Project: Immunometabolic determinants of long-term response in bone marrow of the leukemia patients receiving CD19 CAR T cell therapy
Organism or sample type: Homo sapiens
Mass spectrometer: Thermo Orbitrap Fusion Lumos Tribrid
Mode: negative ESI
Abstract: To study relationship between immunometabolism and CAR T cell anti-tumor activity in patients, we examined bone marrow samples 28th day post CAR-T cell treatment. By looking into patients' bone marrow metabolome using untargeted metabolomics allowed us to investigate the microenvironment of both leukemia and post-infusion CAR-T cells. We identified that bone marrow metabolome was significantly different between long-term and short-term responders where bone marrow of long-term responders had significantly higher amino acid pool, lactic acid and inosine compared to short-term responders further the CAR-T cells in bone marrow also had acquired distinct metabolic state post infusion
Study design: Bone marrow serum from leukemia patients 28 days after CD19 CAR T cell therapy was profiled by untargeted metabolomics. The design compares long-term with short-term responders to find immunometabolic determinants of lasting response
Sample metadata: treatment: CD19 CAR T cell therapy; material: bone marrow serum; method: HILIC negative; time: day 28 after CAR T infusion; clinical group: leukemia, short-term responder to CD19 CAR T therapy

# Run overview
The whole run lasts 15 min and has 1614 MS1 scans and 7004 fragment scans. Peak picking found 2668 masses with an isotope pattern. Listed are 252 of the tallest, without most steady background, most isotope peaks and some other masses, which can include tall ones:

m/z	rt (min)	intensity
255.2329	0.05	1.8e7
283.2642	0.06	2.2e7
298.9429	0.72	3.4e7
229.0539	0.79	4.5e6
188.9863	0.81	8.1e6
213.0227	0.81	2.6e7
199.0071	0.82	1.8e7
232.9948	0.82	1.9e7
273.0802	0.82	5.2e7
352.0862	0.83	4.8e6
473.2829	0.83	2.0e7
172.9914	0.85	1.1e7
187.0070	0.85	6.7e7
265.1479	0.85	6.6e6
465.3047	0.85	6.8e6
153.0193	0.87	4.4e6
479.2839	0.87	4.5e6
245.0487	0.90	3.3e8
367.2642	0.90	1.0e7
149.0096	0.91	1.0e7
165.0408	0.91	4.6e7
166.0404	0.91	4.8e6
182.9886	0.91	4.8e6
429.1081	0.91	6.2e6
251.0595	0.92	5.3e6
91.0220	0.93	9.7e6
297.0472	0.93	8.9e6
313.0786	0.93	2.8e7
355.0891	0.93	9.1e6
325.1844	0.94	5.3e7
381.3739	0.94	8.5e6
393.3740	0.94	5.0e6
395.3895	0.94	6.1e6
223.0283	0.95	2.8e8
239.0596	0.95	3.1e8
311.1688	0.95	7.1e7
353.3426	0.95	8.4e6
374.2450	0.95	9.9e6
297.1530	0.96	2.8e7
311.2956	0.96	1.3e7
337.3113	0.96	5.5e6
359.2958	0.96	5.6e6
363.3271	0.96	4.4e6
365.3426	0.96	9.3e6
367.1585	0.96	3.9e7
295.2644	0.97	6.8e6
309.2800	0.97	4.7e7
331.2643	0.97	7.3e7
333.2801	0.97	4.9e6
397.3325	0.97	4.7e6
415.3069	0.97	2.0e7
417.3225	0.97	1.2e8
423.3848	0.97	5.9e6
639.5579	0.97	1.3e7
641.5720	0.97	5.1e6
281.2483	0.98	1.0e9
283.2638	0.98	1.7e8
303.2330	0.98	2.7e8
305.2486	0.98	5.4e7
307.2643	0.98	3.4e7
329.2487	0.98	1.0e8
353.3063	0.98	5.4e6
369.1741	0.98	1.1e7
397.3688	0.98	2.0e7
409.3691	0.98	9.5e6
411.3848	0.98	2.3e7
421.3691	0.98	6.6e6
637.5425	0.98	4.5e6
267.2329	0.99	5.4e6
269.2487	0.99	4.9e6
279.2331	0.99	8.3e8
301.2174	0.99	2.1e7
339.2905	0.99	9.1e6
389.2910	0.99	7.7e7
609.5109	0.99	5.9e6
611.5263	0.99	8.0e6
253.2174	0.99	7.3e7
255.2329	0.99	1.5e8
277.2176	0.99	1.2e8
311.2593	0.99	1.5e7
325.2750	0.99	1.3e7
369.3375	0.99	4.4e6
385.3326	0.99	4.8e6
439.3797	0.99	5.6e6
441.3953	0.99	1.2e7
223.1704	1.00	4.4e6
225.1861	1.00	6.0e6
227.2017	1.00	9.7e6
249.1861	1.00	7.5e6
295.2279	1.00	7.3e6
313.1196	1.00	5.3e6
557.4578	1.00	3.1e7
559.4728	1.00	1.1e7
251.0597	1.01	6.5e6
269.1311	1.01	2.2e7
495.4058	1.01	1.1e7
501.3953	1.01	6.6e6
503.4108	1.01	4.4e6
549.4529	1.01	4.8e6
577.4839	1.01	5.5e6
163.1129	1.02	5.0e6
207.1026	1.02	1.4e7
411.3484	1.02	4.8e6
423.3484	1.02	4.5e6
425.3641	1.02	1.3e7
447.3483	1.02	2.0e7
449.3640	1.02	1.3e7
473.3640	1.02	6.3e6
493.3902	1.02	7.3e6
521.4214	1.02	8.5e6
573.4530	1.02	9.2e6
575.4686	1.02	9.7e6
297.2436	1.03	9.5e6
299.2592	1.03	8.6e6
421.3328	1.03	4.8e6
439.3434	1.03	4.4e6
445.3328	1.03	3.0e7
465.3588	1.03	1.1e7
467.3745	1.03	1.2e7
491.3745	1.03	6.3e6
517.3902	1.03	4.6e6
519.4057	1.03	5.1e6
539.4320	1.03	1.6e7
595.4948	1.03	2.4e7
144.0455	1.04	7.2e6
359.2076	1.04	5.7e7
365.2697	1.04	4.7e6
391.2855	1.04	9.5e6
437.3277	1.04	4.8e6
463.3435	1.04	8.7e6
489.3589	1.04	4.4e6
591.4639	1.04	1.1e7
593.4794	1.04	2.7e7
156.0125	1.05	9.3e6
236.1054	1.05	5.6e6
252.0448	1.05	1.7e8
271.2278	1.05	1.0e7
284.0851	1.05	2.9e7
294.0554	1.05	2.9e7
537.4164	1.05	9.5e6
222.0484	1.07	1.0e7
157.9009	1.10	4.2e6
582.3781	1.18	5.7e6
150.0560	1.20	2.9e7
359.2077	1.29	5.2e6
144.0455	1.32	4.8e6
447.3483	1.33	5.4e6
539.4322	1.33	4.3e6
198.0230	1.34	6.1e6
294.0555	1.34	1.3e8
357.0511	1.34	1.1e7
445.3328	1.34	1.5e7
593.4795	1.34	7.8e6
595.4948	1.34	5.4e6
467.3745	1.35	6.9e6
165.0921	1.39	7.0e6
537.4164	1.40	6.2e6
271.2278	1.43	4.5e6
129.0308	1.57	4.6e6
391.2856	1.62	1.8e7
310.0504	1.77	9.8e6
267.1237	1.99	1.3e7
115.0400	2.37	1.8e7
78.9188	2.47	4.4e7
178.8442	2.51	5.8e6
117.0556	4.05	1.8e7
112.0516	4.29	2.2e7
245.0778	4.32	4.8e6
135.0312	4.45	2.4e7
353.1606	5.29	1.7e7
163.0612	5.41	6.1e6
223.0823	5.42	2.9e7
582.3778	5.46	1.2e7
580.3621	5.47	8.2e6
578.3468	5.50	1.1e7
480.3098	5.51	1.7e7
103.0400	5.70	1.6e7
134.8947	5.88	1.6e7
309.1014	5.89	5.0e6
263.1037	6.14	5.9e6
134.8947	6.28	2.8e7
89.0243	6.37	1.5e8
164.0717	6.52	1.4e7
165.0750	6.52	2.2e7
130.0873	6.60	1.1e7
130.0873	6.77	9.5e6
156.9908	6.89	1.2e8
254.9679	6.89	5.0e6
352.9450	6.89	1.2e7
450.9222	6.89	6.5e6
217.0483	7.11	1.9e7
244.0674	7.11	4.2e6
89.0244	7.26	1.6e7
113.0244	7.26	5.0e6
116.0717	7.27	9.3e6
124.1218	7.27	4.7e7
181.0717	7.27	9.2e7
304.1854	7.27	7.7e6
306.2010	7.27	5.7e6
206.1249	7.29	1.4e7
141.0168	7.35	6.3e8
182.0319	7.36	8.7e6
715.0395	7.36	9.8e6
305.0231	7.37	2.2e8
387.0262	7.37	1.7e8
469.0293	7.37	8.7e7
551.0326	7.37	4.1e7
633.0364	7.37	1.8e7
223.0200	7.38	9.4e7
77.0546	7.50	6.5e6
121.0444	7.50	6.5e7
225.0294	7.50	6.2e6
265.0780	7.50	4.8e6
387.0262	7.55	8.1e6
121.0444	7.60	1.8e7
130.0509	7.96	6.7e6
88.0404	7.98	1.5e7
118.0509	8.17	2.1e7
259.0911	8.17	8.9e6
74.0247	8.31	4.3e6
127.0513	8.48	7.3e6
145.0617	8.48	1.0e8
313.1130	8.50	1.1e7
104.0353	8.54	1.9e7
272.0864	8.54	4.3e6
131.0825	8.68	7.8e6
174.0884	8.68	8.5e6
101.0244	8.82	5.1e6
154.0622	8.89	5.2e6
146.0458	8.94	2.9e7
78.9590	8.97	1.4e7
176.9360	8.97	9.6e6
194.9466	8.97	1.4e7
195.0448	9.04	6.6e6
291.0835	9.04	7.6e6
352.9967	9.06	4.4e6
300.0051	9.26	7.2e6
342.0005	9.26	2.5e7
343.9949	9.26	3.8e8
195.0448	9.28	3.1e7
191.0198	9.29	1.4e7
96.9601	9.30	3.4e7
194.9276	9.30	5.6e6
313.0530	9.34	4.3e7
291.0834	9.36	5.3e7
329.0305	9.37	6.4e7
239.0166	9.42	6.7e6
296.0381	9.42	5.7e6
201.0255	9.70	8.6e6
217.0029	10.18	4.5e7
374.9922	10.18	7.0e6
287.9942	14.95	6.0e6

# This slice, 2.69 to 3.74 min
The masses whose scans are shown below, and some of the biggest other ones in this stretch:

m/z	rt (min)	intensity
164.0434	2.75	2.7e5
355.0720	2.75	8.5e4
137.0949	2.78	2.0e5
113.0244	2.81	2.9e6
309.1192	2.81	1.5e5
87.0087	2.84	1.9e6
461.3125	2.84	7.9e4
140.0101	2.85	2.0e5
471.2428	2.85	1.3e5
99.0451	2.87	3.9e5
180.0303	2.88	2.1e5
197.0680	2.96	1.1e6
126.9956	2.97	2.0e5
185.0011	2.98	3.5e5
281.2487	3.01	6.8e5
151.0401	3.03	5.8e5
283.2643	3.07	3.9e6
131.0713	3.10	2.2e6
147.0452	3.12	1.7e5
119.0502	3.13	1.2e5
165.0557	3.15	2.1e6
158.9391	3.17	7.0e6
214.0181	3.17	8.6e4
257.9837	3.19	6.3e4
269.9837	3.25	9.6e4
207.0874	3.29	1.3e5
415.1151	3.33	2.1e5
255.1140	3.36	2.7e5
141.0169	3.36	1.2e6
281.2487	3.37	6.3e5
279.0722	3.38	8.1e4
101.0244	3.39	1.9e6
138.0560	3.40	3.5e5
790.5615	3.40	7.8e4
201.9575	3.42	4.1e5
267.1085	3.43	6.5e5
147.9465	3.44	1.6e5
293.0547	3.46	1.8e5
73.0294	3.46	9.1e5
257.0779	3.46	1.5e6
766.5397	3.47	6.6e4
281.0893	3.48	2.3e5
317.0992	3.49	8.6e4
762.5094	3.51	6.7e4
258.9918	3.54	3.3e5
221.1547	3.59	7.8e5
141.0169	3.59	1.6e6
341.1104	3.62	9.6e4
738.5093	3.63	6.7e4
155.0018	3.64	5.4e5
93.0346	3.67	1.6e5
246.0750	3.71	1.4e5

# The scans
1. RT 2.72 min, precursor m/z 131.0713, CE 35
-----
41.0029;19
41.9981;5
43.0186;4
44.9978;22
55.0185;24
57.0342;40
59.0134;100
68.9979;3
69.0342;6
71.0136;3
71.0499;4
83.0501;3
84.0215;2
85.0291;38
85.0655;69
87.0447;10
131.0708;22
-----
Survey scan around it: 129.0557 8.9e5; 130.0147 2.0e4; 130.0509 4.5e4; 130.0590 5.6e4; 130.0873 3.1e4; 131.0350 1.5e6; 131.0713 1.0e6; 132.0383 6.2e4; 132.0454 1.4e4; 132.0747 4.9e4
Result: Composition C6H11O3-; not identified further.
Peaks:
  41.0029 = C2HO- (C4H10O2 lost)
  44.9978 = CHO2- (C5H10O lost)
  55.0185 = C3H3O- (C3H8O2 lost)
  57.0342 = C3H5O- (C3H6O2 lost)
  59.0134 = C2H3O2- (C4H8O lost)
  69.0342 = C4H5O- (C2H6O2 lost)
  85.0291 = C4H5O2- (C2H6O lost)
  85.0655 = C5H9O- (CH2O2 lost)
  87.0447 = C4H7O2- (C2H4O lost)
  131.0708 = C6H11O3- (precursor)

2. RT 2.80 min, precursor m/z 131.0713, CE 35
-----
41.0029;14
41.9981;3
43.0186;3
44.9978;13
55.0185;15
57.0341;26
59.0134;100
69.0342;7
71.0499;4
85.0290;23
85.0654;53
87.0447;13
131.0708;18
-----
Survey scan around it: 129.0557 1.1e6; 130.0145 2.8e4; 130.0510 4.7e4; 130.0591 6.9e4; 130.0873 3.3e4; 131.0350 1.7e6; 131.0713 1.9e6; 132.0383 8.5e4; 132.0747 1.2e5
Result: Composition C6H11O3-; not identified further.
Peaks:
  41.0029 = C2HO- (C4H10O2 lost)
  44.9978 = CHO2- (C5H10O lost)
  55.0185 = C3H3O- (C3H8O2 lost)
  57.0341 = C3H5O- (C3H6O2 lost)
  59.0134 = C2H3O2- (C4H8O lost)
  69.0342 = C4H5O- (C2H6O2 lost)
  71.0499 = C4H7O- (C2H4O2 lost)
  85.0290 = C4H5O2- (C2H6O lost)
  85.0654 = C5H9O- (CH2O2 lost)
  87.0447 = C4H7O2- (C2H4O lost)
  131.0708 = C6H11O3- (precursor)

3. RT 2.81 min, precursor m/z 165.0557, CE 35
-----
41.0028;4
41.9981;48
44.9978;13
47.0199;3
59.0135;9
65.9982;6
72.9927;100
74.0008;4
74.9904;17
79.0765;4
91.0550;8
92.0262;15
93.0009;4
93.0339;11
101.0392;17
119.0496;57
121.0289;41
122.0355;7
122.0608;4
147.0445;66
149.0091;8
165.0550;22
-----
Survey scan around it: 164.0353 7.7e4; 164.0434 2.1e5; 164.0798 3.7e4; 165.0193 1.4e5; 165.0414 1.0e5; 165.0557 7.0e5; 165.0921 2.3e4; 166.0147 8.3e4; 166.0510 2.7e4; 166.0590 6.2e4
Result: Tentative: 3-phenyllactic acid (C9H10O3, [M-H]-), O=C(O)C(O)Cc1ccccc1, or a close isomer.
Peaks:
  44.9978 = CHO2- (C8H8O lost)
  72.9927 = C2HO3- (C7H8 lost)
  91.0550 = C7H7- (C2H2O3 lost)
  101.0392 = C8H5- (CH2O2 + H2O lost)
  119.0496 = C8H7O- (CH2O2 lost)
  147.0445 = C9H7O2- (H2O lost)
  165.0550 = C9H9O3- (precursor)

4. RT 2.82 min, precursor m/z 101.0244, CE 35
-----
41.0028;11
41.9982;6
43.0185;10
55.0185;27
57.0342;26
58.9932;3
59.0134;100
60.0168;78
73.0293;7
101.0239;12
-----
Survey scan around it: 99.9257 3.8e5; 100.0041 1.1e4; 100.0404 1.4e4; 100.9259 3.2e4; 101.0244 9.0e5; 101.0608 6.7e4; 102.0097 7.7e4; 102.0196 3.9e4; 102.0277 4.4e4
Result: Composition C4H5O3-; not identified further.
Peaks:
  41.0028 = C2HO- (C2H4O2 lost)
  43.0185 = C2H3O- (C2H2O2 lost)
  55.0185 = C3H3O- (CH2O2 lost)
  57.0342 = C3H5O- (CO2 lost)
  59.0134 = C2H3O2- (C2H2O lost)
  73.0293 = C3H5O2- (CO lost)
  101.0239 = C4H5O3- (precursor)

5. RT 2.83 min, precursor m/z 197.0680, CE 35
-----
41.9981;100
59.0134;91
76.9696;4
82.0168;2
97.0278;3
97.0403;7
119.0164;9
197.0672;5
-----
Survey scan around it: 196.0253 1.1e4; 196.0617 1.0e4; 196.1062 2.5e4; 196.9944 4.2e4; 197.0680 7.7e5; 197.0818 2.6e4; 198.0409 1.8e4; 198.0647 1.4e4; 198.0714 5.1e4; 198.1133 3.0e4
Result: Ion C7H9N4O3-, likely [M-H]- of C7H10N4O3; structure open.
Peaks:
  41.9981 = CNO- (C6H9N3O2 lost)
  59.0134 = C2H3O2- (C5H6N4O lost)
  97.0403 = C4H5N2O- (C3H4N2O2 lost)
  197.0672 = C7H9N4O3- (precursor)

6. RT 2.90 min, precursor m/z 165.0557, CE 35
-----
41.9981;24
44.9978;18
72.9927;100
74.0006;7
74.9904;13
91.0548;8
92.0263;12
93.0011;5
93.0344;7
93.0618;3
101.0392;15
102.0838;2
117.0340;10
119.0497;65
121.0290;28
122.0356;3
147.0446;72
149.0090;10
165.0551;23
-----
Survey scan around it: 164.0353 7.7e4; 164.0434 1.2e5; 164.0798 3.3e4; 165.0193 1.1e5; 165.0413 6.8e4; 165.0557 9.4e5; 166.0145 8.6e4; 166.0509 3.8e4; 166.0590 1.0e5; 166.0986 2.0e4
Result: Level 3: C9H10O3 | [M-H]- | 3-phenyllactic acid or isomer | O=C(O)C(O)Cc1ccccc1.
Peaks:
  44.9978 = CHO2- (C8H8O lost)
  72.9927 = C2HO3- (C7H8 lost)
  91.0548 = C7H7- (C2H2O3 lost)
  101.0392 = C8H5- (CH2O2 + H2O lost)
  117.0340 = C8H5O- (CH4O2 lost)
  119.0497 = C8H7O- (CH2O2 lost)
  147.0446 = C9H7O2- (H2O lost)
  165.0551 = C9H9O3- (precursor)

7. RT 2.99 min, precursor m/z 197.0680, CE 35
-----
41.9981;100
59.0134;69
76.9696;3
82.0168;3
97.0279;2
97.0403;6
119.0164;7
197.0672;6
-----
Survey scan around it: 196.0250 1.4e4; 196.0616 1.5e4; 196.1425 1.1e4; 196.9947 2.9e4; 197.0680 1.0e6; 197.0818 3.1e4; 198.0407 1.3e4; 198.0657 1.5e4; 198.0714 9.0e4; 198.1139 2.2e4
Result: Ion C7H9N4O3-, likely [M-H]- of C7H10N4O3; structure open.
Peaks:
  41.9981 = CNO- (C6H9N3O2 lost)
  59.0134 = C2H3O2- (C5H6N4O lost)
  97.0403 = C4H5N2O- (C3H4N2O2 lost)
  197.0672 = C7H9N4O3- (precursor)

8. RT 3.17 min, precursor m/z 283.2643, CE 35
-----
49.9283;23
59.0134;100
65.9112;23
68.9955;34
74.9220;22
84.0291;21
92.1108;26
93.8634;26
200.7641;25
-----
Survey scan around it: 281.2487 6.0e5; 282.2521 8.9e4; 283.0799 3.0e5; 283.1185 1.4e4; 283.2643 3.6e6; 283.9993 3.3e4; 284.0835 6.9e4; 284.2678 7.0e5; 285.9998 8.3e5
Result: Ion C18H35O2-, likely [M-H]- of C18H36O2; structure open. Some main peaks are unassigned, so the spectrum may be mixed.

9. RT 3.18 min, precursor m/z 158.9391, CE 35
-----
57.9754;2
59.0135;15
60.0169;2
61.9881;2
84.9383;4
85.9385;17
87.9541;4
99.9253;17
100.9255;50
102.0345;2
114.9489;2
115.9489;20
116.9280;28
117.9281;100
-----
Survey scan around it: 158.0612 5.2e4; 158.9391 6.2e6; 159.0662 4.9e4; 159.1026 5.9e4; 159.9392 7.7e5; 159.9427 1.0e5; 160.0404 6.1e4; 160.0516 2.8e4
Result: Likely inorganic or metal-containing ion.

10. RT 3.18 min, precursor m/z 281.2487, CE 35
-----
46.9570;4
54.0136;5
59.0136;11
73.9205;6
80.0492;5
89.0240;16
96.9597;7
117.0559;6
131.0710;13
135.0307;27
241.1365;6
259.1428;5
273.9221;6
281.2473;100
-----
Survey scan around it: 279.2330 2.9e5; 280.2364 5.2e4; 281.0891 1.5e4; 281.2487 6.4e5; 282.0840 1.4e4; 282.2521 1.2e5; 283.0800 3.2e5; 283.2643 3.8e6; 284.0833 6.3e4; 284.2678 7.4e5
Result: Tentative composition C18H33O2-. A better scan would help confirm this.

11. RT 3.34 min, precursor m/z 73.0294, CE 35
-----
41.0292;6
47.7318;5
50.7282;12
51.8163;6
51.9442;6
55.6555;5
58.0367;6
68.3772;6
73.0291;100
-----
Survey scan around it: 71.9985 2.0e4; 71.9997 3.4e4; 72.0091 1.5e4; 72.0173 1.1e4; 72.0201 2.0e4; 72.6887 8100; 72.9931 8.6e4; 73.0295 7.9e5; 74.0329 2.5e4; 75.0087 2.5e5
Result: Tentative composition C3H5O2-.

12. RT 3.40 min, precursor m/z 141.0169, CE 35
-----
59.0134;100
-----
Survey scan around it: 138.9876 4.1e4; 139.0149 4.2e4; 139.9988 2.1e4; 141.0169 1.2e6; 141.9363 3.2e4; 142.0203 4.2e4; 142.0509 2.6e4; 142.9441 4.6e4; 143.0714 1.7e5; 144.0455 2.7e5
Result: Composition C4H6NaO4-; not identified further. This ion alone may not settle the call.
Peaks:
  59.0134 = C2H3O2- (C2H3NaO2 lost)

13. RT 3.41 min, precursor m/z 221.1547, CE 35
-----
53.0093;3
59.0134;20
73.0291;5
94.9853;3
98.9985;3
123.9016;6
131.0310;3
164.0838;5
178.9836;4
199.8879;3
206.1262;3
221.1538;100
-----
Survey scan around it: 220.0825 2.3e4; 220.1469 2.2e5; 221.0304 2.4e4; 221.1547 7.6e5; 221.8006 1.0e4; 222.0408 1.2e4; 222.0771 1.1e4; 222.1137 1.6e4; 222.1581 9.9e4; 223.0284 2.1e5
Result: Composition C14H21O2-; not identified further. A better scan would help confirm this.
Peaks:
  59.0134 = C2H3O2- (C12H18 lost)
  73.0291 = C3H5O2- (C11H16 lost)
  164.0838 = C10H12O2-•
  221.1538 = C14H21O2- (precursor)

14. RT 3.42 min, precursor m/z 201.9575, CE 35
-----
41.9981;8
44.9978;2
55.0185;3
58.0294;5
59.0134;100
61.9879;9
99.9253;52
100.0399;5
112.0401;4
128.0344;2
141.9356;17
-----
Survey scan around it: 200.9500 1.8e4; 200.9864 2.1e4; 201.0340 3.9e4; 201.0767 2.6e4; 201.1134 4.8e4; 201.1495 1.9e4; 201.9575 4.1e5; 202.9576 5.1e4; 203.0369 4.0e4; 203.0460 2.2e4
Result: Mass differences fit C2H4O2 to 141.9356.

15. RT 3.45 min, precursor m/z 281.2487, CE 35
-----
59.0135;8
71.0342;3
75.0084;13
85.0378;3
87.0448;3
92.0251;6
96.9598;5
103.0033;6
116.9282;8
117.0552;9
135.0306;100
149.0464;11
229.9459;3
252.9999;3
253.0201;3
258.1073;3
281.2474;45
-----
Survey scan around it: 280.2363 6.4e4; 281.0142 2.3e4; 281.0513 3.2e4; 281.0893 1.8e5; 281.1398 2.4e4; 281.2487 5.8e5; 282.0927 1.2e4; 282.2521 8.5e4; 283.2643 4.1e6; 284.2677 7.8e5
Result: Composition C18H33O2-; not identified further. Some main peaks are unassigned, so the spectrum may be mixed.

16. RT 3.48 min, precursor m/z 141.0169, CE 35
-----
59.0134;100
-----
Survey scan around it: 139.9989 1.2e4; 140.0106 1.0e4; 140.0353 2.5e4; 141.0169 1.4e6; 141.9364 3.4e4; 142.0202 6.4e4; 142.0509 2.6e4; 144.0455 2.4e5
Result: Composition C4H6NaO4-; not identified further. This ion alone may not settle the call.
Peaks:
  59.0134 = C2H3O2- (C2H3NaO2 lost)

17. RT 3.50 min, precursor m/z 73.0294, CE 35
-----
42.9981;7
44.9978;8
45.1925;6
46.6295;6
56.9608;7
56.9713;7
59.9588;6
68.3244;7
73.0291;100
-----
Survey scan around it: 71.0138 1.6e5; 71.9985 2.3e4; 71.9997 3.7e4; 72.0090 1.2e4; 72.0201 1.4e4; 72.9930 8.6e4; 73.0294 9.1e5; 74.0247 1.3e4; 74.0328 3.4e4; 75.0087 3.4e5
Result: Tentative composition C3H5O2-.

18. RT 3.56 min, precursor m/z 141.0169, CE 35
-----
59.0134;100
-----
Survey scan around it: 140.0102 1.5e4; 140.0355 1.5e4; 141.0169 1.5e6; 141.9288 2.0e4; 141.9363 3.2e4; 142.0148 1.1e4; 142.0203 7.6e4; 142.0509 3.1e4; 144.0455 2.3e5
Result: Composition C4H6NaO4-; not identified further. This ion alone may not settle the call.
Peaks:
  59.0134 = C2H3O2- (C2H3NaO2 lost)

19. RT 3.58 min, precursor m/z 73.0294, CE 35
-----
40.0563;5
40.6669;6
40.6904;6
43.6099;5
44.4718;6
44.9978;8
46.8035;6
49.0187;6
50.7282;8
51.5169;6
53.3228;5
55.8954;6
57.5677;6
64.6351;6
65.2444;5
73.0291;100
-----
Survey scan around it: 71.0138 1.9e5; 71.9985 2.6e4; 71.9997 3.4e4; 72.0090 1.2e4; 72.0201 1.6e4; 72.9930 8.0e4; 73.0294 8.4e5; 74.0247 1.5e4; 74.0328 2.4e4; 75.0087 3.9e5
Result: Composition C3H5O2-; not identified further.

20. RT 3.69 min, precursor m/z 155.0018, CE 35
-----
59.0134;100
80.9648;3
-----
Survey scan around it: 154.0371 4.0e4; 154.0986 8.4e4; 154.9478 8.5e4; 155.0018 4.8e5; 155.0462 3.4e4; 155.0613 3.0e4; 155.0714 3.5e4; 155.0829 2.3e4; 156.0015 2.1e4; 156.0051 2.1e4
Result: Tentative composition C3H7O5S-.
Peaks:
  59.0134 = C2H3O2- (CH4O3S lost)

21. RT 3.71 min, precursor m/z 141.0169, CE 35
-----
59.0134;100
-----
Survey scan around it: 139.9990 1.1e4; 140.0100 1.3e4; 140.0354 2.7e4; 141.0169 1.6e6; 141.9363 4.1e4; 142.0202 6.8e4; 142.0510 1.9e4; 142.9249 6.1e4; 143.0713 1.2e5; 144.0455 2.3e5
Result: Composition C4H6NaO4-; not identified further. This ion alone may not settle the call.
Peaks:
  59.0134 = C2H3O2- (C2H3NaO2 lost)

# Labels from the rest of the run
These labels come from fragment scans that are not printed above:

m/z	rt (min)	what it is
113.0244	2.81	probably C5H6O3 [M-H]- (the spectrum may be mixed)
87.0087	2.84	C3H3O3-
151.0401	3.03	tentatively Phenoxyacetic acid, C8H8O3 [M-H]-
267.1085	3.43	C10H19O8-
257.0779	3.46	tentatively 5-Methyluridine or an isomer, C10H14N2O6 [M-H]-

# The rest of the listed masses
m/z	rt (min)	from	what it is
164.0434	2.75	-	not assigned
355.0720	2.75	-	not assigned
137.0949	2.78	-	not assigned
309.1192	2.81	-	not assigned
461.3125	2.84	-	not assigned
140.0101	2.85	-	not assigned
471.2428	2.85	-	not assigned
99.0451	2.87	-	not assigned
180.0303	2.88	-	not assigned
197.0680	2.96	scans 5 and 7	probably C7H10N4O3 [M-H]-
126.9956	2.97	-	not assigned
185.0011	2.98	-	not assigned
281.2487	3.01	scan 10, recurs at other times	tentatively C18H33O2- (perhaps background, or a peak's tail)
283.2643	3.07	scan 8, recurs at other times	probably C18H36O2 [M-H]- (the spectrum may be mixed) (perhaps background, or a peak's tail)
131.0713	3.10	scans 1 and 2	C6H11O3-
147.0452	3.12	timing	probably [M-H-H2O]- of the molecule that gives 165.0557 (tentatively 3-phenyllactic acid or an isomer)
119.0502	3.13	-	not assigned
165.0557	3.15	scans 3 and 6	tentatively 3-phenyllactic acid or an isomer, C9H10O3 [M-H]-
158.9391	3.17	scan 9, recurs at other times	probably an inorganic or metal-containing ion (perhaps background, or a peak's tail)
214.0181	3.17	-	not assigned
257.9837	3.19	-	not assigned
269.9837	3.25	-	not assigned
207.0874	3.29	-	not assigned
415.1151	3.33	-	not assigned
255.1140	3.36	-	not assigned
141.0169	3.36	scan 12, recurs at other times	probably C4H6NaO4- (perhaps background, or a peak's tail)
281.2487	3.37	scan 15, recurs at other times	probably C18H33O2- (the spectrum may be mixed) (perhaps background, or a peak's tail)
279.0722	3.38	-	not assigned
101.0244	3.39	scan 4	C4H5O3-
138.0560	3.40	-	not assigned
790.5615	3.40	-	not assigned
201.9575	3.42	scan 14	not assigned
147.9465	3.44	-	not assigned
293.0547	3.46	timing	probably [M+Cl]- of the molecule that gives 257.0779 (tentatively 5-Methyluridine or an isomer)
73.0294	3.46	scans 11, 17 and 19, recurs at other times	tentatively C3H5O2- (perhaps background, or a peak's tail)
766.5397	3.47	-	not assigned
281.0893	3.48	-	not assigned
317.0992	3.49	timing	probably [M+CH3COO]- of the molecule that gives 257.0779 (tentatively 5-Methyluridine or an isomer)
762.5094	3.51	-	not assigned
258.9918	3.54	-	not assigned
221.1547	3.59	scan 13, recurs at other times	probably C14H21O2- (perhaps background, or a peak's tail)
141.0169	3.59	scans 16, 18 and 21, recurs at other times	probably C4H6NaO4- (perhaps background, or a peak's tail)
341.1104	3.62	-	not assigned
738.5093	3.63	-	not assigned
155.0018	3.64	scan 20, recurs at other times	tentatively C3H7O5S- (perhaps background, or a peak's tail)
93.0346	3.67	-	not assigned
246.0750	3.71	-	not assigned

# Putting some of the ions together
- At 3.15 min, 2 masses probably come from one molecule, tentatively 3-phenyllactic acid or an isomer (C9H10O3): 165.0557 [M-H]- and 147.0452 [M-H-H2O]-.
- At 3.46 min, 3 masses probably come from one molecule, tentatively 5-Methyluridine or an isomer (C10H14N2O6): 257.0779 [M-H]-, 317.0992 [M+CH3COO]- and 293.0547 [M+Cl]-.